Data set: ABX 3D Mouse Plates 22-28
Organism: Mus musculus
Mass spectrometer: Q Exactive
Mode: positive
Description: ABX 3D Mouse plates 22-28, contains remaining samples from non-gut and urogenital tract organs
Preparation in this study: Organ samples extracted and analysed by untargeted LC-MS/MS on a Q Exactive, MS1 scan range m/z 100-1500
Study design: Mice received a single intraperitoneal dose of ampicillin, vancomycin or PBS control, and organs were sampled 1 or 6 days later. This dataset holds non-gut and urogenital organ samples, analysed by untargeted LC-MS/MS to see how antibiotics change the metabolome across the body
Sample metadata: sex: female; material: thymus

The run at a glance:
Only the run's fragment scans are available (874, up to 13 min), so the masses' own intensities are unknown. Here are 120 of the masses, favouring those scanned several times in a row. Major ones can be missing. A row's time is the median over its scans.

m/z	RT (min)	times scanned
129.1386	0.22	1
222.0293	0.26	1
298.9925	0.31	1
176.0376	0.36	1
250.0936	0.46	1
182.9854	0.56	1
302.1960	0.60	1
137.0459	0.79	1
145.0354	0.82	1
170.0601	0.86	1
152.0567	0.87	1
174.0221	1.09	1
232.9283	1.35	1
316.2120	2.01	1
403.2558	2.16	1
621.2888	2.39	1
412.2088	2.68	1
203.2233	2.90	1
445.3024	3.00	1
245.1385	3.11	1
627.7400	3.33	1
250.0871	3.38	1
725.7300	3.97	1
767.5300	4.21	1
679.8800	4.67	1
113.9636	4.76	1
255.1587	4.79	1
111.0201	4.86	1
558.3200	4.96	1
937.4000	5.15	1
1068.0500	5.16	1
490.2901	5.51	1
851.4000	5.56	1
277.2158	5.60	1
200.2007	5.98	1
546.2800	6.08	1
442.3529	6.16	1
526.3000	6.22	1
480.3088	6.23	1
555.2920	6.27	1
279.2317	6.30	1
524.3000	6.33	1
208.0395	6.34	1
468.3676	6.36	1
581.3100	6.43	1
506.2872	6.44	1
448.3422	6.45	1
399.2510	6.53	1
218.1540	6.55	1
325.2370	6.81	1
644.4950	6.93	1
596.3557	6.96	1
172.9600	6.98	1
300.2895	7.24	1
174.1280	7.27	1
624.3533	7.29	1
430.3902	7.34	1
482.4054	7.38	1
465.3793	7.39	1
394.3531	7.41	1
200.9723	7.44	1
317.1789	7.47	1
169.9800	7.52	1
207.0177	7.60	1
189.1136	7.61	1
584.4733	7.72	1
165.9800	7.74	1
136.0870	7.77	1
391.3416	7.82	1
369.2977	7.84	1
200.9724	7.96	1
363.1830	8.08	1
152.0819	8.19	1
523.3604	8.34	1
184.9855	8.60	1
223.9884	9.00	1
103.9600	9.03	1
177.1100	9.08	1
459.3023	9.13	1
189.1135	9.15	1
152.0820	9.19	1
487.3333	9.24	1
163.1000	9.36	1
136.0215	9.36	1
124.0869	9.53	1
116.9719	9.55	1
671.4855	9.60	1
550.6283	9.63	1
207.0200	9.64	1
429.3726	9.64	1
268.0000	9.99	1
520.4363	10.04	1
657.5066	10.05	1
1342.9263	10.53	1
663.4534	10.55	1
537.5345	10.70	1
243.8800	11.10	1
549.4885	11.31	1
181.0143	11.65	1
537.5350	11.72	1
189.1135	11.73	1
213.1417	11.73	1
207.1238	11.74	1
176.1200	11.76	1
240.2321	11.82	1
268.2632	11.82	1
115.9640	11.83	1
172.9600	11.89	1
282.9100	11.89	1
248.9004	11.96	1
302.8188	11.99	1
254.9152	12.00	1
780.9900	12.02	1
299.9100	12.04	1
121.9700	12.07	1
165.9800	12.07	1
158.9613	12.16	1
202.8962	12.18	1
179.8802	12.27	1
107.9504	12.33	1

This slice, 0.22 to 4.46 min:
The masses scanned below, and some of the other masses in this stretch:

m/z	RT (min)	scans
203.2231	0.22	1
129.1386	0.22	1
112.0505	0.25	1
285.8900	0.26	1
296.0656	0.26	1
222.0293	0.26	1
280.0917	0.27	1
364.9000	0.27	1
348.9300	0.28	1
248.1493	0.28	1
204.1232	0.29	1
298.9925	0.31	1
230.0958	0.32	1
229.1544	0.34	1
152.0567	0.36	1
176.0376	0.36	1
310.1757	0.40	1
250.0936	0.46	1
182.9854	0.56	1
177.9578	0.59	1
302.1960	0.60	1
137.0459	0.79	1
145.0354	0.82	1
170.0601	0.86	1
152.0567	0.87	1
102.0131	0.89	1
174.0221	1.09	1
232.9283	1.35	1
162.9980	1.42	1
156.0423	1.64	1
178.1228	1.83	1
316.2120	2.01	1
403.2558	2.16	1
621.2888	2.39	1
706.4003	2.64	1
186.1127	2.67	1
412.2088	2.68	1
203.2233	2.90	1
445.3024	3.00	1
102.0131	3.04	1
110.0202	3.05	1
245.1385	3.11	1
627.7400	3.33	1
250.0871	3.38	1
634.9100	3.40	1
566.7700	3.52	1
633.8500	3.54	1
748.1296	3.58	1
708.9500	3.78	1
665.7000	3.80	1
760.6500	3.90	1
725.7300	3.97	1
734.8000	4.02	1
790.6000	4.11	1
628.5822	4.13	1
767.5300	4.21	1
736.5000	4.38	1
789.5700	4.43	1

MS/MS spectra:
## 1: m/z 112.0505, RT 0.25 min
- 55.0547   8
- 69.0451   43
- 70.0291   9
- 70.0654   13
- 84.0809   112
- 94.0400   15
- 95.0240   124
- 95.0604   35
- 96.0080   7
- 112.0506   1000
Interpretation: [M+H]+ of C4H5N3O, probably Cytosine, N=c1ccnc(O)[nH]1. Likely class: Diazines.
Peak assignments: 112.0506 C4H6N3O+ precursor; 95.0240 C4H3N2O+ loss of NH3; 94.0400 C4H4N3+ loss of H2O; 70.0291 C3H4NO+ loss of CH2N2; 69.0451 C3H5N2+ loss of HNCO
Chance of each structure for C4H5N3O [M+H]+: 0.76 Cytosine, N=c1ccnc(O)[nH]1; 0.24 something else

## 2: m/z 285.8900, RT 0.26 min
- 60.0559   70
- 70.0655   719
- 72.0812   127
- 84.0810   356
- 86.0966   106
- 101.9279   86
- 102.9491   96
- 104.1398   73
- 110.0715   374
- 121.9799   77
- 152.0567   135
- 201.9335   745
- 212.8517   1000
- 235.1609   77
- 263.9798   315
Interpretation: Reads as inorganic or metal-containing ion. A better scan would help confirm this.

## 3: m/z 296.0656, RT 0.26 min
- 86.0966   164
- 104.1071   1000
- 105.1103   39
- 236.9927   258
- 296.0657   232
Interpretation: [M+K]+ of C8H20NO6P, probably Glycero-3-phosphocholine, C[N+](C)(C)CCOP(=O)([O-])OCC(O)CO. Likely class: Glycerophospholipids.
Peak assignments: 296.0657 C8H20KNO6P+ precursor; 236.9927 C5H11KO6P+ (piece *CCOP(=O)([O-])OCC(O)CO); 104.1071 C5H14NO+ choline; 86.0966 C5H12N+
Chance of each structure for C8H20NO6P [M+K]+: 0.87 Glycero-3-phosphocholine, C[N+](C)(C)CCOP(=O)([O-])OCC(O)CO; 0.13 something else

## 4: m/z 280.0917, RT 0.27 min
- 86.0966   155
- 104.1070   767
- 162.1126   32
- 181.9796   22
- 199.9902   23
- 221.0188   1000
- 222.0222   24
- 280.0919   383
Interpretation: Appears at about the same time as scan 3, and together they fit one molecule, C8H20NO6P, as [M+K]+ there and [M+Na]+ here. C8H20NO6P, seen as [M+Na]+; assigned to Glycero-3-phosphocholine, C[N+](C)(C)CCOP(=O)([O-])OCC(O)CO. Likely class: Glycerophospholipids.
Peak assignments: 280.0919 C8H20NNaO6P+ precursor; 221.0188 C5H11NaO6P+ (piece *CCOP(=O)([O-])OCC(O)CO); 104.1070 C5H14NO+ choline; 86.0966 C5H12N+ loss of C3H8NaO6P
Chance of each structure for C8H20NO6P [M+Na]+: 0.98 Glycero-3-phosphocholine, C[N+](C)(C)CCOP(=O)([O-])OCC(O)CO; 0.02 something else

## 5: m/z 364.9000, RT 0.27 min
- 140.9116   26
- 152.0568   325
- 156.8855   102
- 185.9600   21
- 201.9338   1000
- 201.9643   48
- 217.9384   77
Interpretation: Reads as inorganic or metal-containing ion.

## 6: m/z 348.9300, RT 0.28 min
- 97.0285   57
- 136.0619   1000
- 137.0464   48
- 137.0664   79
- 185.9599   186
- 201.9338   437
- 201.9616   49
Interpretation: Reads as inorganic or metal-containing ion.

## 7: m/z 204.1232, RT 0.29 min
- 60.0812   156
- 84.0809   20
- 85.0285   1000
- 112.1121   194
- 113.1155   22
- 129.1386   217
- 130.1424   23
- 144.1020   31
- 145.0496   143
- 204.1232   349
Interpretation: Tentatively Acetylcarnitine, CC(=O)OC(CC(=O)O)C[N+](C)(C)C or a related isomer (C9H18NO4, [M]+).
Peak assignments: 204.1232 C9H18NO4+ precursor; 145.0496 C6H9O4+ loss of C3H9N; 112.1121 C7H14N+ loss of C2H4O4; 85.0285 C4H5O2+ loss of C5H13NO2; 60.0812 C3H10N+ loss of C6H8O4

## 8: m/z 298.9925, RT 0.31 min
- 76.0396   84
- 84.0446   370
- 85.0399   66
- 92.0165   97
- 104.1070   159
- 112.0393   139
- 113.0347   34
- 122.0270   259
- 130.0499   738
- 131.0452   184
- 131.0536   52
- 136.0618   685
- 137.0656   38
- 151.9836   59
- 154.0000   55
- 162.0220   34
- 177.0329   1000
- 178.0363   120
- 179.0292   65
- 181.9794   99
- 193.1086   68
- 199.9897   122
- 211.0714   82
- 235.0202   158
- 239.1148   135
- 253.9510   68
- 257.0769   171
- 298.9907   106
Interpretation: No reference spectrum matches. No formula scored well. Small ions: 85.0399 C3H5N2O+, 84.0446 C4H6NO+, 76.0396 C2H6NO2+. Possible markers: 84.0446 (glutamate or glutamine fragment).

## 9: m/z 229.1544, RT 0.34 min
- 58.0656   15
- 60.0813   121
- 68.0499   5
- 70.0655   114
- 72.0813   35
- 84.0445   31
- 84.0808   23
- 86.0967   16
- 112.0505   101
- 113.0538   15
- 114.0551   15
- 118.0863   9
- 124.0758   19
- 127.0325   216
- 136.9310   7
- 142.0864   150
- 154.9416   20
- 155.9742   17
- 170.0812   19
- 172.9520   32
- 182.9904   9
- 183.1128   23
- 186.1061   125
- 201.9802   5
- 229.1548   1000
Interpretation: Ion formula C11H21N2O3+; adduct and structure open. A better scan would help confirm this.
Peak assignments: 229.1548 C11H21N2O3+ precursor; 183.1128 C9H15N2O2+ loss of C2H6O; 170.0812 C8H12NO3+ loss of C3H9N; 142.0864 C7H12NO2+ loss of C4H9NO; 124.0758 C7H10NO+ loss of C4H11NO2; 118.0863 C5H12NO2+ loss of C6H9NO; 86.0967 C5H12N+ loss of C6H9NO3; 84.0808 C5H10N+ loss of C6H11NO3; 84.0445 C4H6NO+ loss of C7H15NO2; 72.0813 C4H10N+ loss of C7H11NO3; 70.0655 C4H8N+ loss of C7H13NO3; 60.0813 C3H10N+ loss of C8H11NO3; 58.0656 C3H8N+ loss of C8H13NO3
Chance of each structure for C11H20N2O3 [M]+: 0.25 Tmap, CC(C(=O)N1CCCC1C(=O)[O-])[N+](C)(C)C; 0.75 something else

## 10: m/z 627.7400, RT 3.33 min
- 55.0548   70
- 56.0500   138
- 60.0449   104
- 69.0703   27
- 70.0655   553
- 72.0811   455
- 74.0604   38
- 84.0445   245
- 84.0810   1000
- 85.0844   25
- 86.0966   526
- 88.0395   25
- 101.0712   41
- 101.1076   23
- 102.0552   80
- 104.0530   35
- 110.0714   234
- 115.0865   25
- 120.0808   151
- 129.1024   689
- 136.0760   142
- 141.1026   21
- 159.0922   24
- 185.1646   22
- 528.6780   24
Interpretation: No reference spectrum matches. No formula scored well. Small ions: 136.0760 C8H10NO+, 129.1024 C6H13N2O+, 120.0808 C8H10N+, 110.0714 C5H8N3+, 102.0552 C4H8NO2+, 86.0966 C5H12N+, 84.0810 C5H10N+, 84.0445 C4H6NO+, 72.0811 C4H10N+, 70.0655 C4H8N+, 60.0449 C2H6NO+, 56.0500 C3H6N+, 55.0548 C4H7+. Possible markers: 120.0808 (phenylalanine immonium), 110.0714 (histidine immonium), 86.0966 (leucine or isoleucine immonium).

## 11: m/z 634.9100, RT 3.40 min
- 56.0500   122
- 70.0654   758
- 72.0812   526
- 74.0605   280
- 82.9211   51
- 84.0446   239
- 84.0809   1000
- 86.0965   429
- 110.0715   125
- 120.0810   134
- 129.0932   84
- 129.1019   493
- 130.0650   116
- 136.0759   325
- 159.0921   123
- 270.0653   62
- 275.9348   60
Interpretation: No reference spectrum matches. No formula scored well. Small ions: 159.0921 C10H11N2+, 136.0759 C8H10NO+, 130.0650 C9H8N+, 120.0810 C8H10N+, 110.0715 C5H8N3+, 86.0965 C5H12N+, 84.0809 C5H10N+, 84.0446 C4H6NO+, 74.0605 C3H8NO+, 72.0812 C4H10N+, 70.0654 C4H8N+, 56.0500 C3H6N+. Possible markers: 136.0759 (tyrosine immonium), 86.0965 (leucine or isoleucine immonium), 84.0809 (lysine or pipecolate immonium).

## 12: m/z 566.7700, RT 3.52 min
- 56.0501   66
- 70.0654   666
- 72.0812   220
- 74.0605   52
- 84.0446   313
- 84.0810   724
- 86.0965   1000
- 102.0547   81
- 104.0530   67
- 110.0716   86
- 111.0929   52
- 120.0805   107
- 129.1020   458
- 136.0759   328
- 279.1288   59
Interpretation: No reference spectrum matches. No formula scored well. Small ions: 136.0759 C8H10NO+, 129.1020 C6H13N2O+, 120.0805 C8H10N+, 110.0716 C5H8N3+, 102.0547 C4H8NO2+, 86.0965 C5H12N+, 84.0810 C5H10N+, 84.0446 C4H6NO+, 74.0605 C3H8NO+, 72.0812 C4H10N+, 70.0654 C4H8N+, 56.0501 C3H6N+. Possible markers: 136.0759 (tyrosine immonium), 86.0965 (leucine or isoleucine immonium), 84.0810 (lysine or pipecolate immonium).

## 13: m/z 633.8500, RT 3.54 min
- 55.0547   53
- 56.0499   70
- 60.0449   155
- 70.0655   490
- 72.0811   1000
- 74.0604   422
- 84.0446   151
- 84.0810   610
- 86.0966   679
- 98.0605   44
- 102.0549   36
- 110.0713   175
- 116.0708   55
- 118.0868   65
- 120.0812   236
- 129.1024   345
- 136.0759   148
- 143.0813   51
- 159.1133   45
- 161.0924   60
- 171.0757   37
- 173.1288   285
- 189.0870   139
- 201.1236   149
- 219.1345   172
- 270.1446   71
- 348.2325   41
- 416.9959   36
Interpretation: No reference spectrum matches. No formula scored well. Small ions: 173.1288 C8H17N2O2+, 161.0924 C6H13N2O3+, 143.0813 C6H11N2O2+, 136.0759 C8H10NO+, 129.1024 C6H13N2O+, 120.0812 C8H10N+, 118.0868 C5H12NO2+, 116.0708 C5H10NO2+, 110.0713 C5H8N3+, 86.0966 C5H12N+, 84.0810 C5H10N+, 84.0446 C4H6NO+, 74.0604 C3H8NO+, 72.0811 C4H10N+, 70.0655 C4H8N+, 60.0449 C2H6NO+, 56.0499 C3H6N+, 55.0547 C4H7+. Possible markers: 120.0812 (phenylalanine immonium), 110.0713 (histidine immonium), 86.0966 (leucine or isoleucine immonium).

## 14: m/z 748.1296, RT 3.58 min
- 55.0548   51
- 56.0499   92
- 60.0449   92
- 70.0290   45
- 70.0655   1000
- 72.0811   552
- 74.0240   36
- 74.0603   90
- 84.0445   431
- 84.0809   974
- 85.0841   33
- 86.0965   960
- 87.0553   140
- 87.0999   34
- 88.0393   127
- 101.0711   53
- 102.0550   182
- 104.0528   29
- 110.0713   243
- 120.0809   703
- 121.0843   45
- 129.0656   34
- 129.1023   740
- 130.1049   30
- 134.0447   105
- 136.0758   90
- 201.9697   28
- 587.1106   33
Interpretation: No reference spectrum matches. No formula scored well. Small ions: 136.0758 C8H10NO+, 129.1023 C6H13N2O+, 120.0809 C8H10N+, 110.0713 C5H8N3+, 102.0550 C4H8NO2+, 101.0711 C4H9N2O+, 88.0393 C3H6NO2+, 87.0553 C3H7N2O+, 86.0965 C5H12N+, 84.0809 C5H10N+, 84.0445 C4H6NO+, 74.0603 C3H8NO+, 72.0811 C4H10N+, 70.0655 C4H8N+, 60.0449 C2H6NO+, 56.0499 C3H6N+, 55.0548 C4H7+. Possible markers: 120.0809 (phenylalanine immonium), 110.0713 (histidine immonium), 86.0965 (leucine or isoleucine immonium).

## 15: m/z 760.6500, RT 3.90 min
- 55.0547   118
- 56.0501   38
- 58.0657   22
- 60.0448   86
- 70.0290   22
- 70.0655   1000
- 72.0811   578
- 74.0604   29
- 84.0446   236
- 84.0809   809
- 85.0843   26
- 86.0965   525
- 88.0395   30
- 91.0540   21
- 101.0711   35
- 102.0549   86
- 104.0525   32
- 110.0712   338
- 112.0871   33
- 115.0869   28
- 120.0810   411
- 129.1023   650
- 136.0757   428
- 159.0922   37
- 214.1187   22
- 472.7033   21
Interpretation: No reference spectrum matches. No formula scored well. Small ions: 136.0757 C8H10NO+, 129.1023 C6H13N2O+, 120.0810 C8H10N+, 110.0712 C5H8N3+, 102.0549 C4H8NO2+, 86.0965 C5H12N+, 84.0809 C5H10N+, 84.0446 C4H6NO+, 72.0811 C4H10N+, 70.0655 C4H8N+, 60.0448 C2H6NO+, 55.0547 C4H7+. Possible markers: 136.0757 (tyrosine immonium), 120.0810 (phenylalanine immonium), 110.0712 (histidine immonium).

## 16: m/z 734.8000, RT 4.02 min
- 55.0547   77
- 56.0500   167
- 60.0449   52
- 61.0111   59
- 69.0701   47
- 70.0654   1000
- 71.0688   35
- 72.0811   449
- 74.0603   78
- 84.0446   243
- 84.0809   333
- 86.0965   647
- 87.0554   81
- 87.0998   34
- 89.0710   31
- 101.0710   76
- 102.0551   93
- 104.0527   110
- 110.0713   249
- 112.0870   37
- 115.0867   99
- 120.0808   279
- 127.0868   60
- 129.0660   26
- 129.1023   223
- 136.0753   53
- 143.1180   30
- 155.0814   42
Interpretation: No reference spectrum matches. No formula scored well. Small ions: 129.1023 C6H13N2O+, 127.0868 C6H11N2O+, 120.0808 C8H10N+, 115.0867 C5H11N2O+, 110.0713 C5H8N3+, 102.0551 C4H8NO2+, 101.0710 C4H9N2O+, 87.0554 C3H7N2O+, 86.0965 C5H12N+, 84.0809 C5H10N+, 84.0446 C4H6NO+, 74.0603 C3H8NO+, 72.0811 C4H10N+, 70.0654 C4H8N+, 60.0449 C2H6NO+, 56.0500 C3H6N+, 55.0547 C4H7+. Possible markers: 120.0808 (phenylalanine immonium), 110.0713 (histidine immonium), 86.0965 (leucine or isoleucine immonium).

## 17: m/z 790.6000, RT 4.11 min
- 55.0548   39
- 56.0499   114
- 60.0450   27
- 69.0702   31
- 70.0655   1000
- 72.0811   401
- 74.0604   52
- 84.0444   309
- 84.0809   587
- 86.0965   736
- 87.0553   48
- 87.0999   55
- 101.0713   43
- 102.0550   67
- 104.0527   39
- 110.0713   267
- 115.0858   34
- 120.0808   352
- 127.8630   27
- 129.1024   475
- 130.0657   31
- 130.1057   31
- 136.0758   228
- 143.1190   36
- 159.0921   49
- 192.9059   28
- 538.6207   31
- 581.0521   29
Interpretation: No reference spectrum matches. No formula scored well. Small ions: 136.0758 C8H10NO+, 129.1024 C6H13N2O+, 120.0808 C8H10N+, 110.0713 C5H8N3+, 102.0550 C4H8NO2+, 86.0965 C5H12N+, 84.0809 C5H10N+, 84.0444 C4H6NO+, 74.0604 C3H8NO+, 72.0811 C4H10N+, 70.0655 C4H8N+, 56.0499 C3H6N+. Possible markers: 136.0758 (tyrosine immonium), 120.0808 (phenylalanine immonium), 110.0713 (histidine immonium).

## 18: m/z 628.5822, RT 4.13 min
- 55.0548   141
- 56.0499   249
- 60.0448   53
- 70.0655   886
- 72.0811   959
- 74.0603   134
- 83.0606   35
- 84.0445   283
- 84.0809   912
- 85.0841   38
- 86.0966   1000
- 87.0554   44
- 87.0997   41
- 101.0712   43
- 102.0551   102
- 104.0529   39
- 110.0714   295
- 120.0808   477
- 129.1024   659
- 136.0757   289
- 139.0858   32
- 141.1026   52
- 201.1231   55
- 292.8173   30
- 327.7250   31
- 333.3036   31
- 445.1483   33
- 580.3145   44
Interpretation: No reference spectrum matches. Ranked ion formulas (unconfirmed): C45H74N+ 0.71. Small ions: 120.0808 C8H10N+, 86.0966 C5H12N+, 84.0809 C5H10N+, 72.0811 C4H10N+, 70.0655 C4H8N+, 56.0499 C3H6N+, 55.0548 C4H7+. Possible markers: 120.0808 (phenylalanine immonium), 86.0966 (leucine or isoleucine immonium), 84.0809 (lysine or pipecolate immonium).

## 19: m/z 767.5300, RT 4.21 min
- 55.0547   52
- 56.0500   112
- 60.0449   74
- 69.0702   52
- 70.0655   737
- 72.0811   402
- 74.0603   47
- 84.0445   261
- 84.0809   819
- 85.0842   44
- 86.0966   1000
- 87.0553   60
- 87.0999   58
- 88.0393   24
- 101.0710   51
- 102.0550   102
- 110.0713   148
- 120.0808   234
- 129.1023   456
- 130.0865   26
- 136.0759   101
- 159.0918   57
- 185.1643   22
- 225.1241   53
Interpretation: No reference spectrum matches. No formula scored well. Small ions: 159.0918 C10H11N2+, 136.0759 C8H10NO+, 129.1023 C6H13N2O+, 120.0808 C8H10N+, 110.0713 C5H8N3+, 102.0550 C4H8NO2+, 101.0710 C4H9N2O+, 87.0553 C3H7N2O+, 86.0966 C5H12N+, 84.0809 C5H10N+, 84.0445 C4H6NO+, 72.0811 C4H10N+, 70.0655 C4H8N+, 69.0702 C5H9+, 60.0449 C2H6NO+, 56.0500 C3H6N+, 55.0547 C4H7+. Possible markers: 120.0808 (phenylalanine immonium), 86.0966 (leucine or isoleucine immonium), 84.0809 (lysine or pipecolate immonium).

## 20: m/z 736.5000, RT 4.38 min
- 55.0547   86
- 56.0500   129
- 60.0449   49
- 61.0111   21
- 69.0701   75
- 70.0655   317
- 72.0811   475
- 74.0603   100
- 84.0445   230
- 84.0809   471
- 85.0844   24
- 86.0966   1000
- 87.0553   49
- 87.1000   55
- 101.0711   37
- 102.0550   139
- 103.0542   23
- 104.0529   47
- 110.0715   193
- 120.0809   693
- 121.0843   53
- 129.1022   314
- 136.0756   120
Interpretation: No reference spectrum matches. No formula scored well. Small ions: 136.0756 C8H10NO+, 129.1022 C6H13N2O+, 120.0809 C8H10N+, 110.0715 C5H8N3+, 102.0550 C4H8NO2+, 86.0966 C5H12N+, 84.0809 C5H10N+, 84.0445 C4H6NO+, 74.0603 C3H8NO+, 72.0811 C4H10N+, 70.0655 C4H8N+, 69.0701 C5H9+, 56.0500 C3H6N+, 55.0547 C4H7+. Possible markers: 120.0809 (phenylalanine immonium), 110.0715 (histidine immonium), 86.0966 (leucine or isoleucine immonium).

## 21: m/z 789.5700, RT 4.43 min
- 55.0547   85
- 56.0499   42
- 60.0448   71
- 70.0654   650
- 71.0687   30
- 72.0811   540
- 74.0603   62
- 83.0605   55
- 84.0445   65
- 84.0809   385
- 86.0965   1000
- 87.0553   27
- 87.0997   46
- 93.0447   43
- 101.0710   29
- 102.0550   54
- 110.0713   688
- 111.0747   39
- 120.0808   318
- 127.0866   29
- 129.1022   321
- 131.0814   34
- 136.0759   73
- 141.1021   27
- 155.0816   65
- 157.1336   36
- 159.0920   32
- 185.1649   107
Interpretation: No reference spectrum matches. No formula scored well. Small ions: 155.0816 C7H11N2O2+, 136.0759 C8H10NO+, 129.1022 C6H13N2O+, 120.0808 C8H10N+, 110.0713 C5H8N3+, 102.0550 C4H8NO2+, 86.0965 C5H12N+, 84.0809 C5H10N+, 84.0445 C4H6NO+, 83.0605 C4H7N2+, 74.0603 C3H8NO+, 72.0811 C4H10N+, 70.0654 C4H8N+, 60.0448 C2H6NO+, 55.0547 C4H7+. Possible markers: 120.0808 (phenylalanine immonium), 110.0713 (histidine immonium), 86.0965 (leucine or isoleucine immonium).

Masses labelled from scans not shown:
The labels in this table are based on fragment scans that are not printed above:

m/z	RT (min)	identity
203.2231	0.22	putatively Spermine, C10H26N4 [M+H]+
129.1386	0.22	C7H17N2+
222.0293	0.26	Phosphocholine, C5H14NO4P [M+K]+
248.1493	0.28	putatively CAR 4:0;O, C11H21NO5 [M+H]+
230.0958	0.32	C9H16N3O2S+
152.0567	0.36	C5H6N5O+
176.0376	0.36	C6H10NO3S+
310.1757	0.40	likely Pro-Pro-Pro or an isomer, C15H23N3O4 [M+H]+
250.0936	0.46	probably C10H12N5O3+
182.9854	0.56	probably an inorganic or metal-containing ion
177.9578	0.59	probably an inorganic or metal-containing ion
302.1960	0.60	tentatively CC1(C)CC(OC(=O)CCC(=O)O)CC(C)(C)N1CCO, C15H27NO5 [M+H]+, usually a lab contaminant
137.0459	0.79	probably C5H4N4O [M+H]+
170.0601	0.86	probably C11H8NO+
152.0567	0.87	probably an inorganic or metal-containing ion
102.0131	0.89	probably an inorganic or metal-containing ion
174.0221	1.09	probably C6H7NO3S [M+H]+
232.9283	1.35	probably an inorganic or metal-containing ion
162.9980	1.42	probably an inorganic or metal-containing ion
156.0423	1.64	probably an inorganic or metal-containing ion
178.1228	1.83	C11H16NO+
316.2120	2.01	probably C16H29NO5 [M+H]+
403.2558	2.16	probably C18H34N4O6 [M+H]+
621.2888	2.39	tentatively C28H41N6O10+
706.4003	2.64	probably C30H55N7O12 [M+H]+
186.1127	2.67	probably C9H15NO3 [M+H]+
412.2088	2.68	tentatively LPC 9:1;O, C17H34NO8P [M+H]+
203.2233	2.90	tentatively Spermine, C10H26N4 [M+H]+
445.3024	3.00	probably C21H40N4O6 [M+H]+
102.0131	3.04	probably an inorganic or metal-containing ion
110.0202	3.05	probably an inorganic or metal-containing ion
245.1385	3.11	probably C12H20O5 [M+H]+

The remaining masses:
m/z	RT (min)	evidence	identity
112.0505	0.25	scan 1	likely Cytosine, C4H5N3O [M+H]+
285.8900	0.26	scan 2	probably an inorganic or metal-containing ion
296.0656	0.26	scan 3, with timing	probably [M+K]+ of the molecule that gives 280.0917 (Glycero-3-phosphocholine)
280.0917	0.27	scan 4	Glycero-3-phosphocholine, C8H20NO6P [M+Na]+
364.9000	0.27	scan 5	probably an inorganic or metal-containing ion
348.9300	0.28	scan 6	probably an inorganic or metal-containing ion
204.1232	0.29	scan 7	tentatively Acetylcarnitine or an isomer, C9H18NO4 [M]+
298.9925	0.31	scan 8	unknown
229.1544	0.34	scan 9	probably C11H21N2O3+
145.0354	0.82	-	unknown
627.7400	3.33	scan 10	unknown
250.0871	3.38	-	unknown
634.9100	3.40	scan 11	unknown
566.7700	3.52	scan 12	unknown
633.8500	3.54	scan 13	unknown
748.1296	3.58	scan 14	unknown
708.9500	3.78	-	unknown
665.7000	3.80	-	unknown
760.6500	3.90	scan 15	unknown
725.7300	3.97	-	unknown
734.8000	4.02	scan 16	unknown
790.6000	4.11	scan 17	unknown
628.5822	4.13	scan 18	unknown
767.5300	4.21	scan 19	unknown
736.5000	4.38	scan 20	unknown
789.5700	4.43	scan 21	unknown

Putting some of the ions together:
- At 0.27 min, 2 masses probably come from one molecule, Glycero-3-phosphocholine (C8H20NO6P): 280.0917 [M+Na]+ and 296.0656 [M+K]+.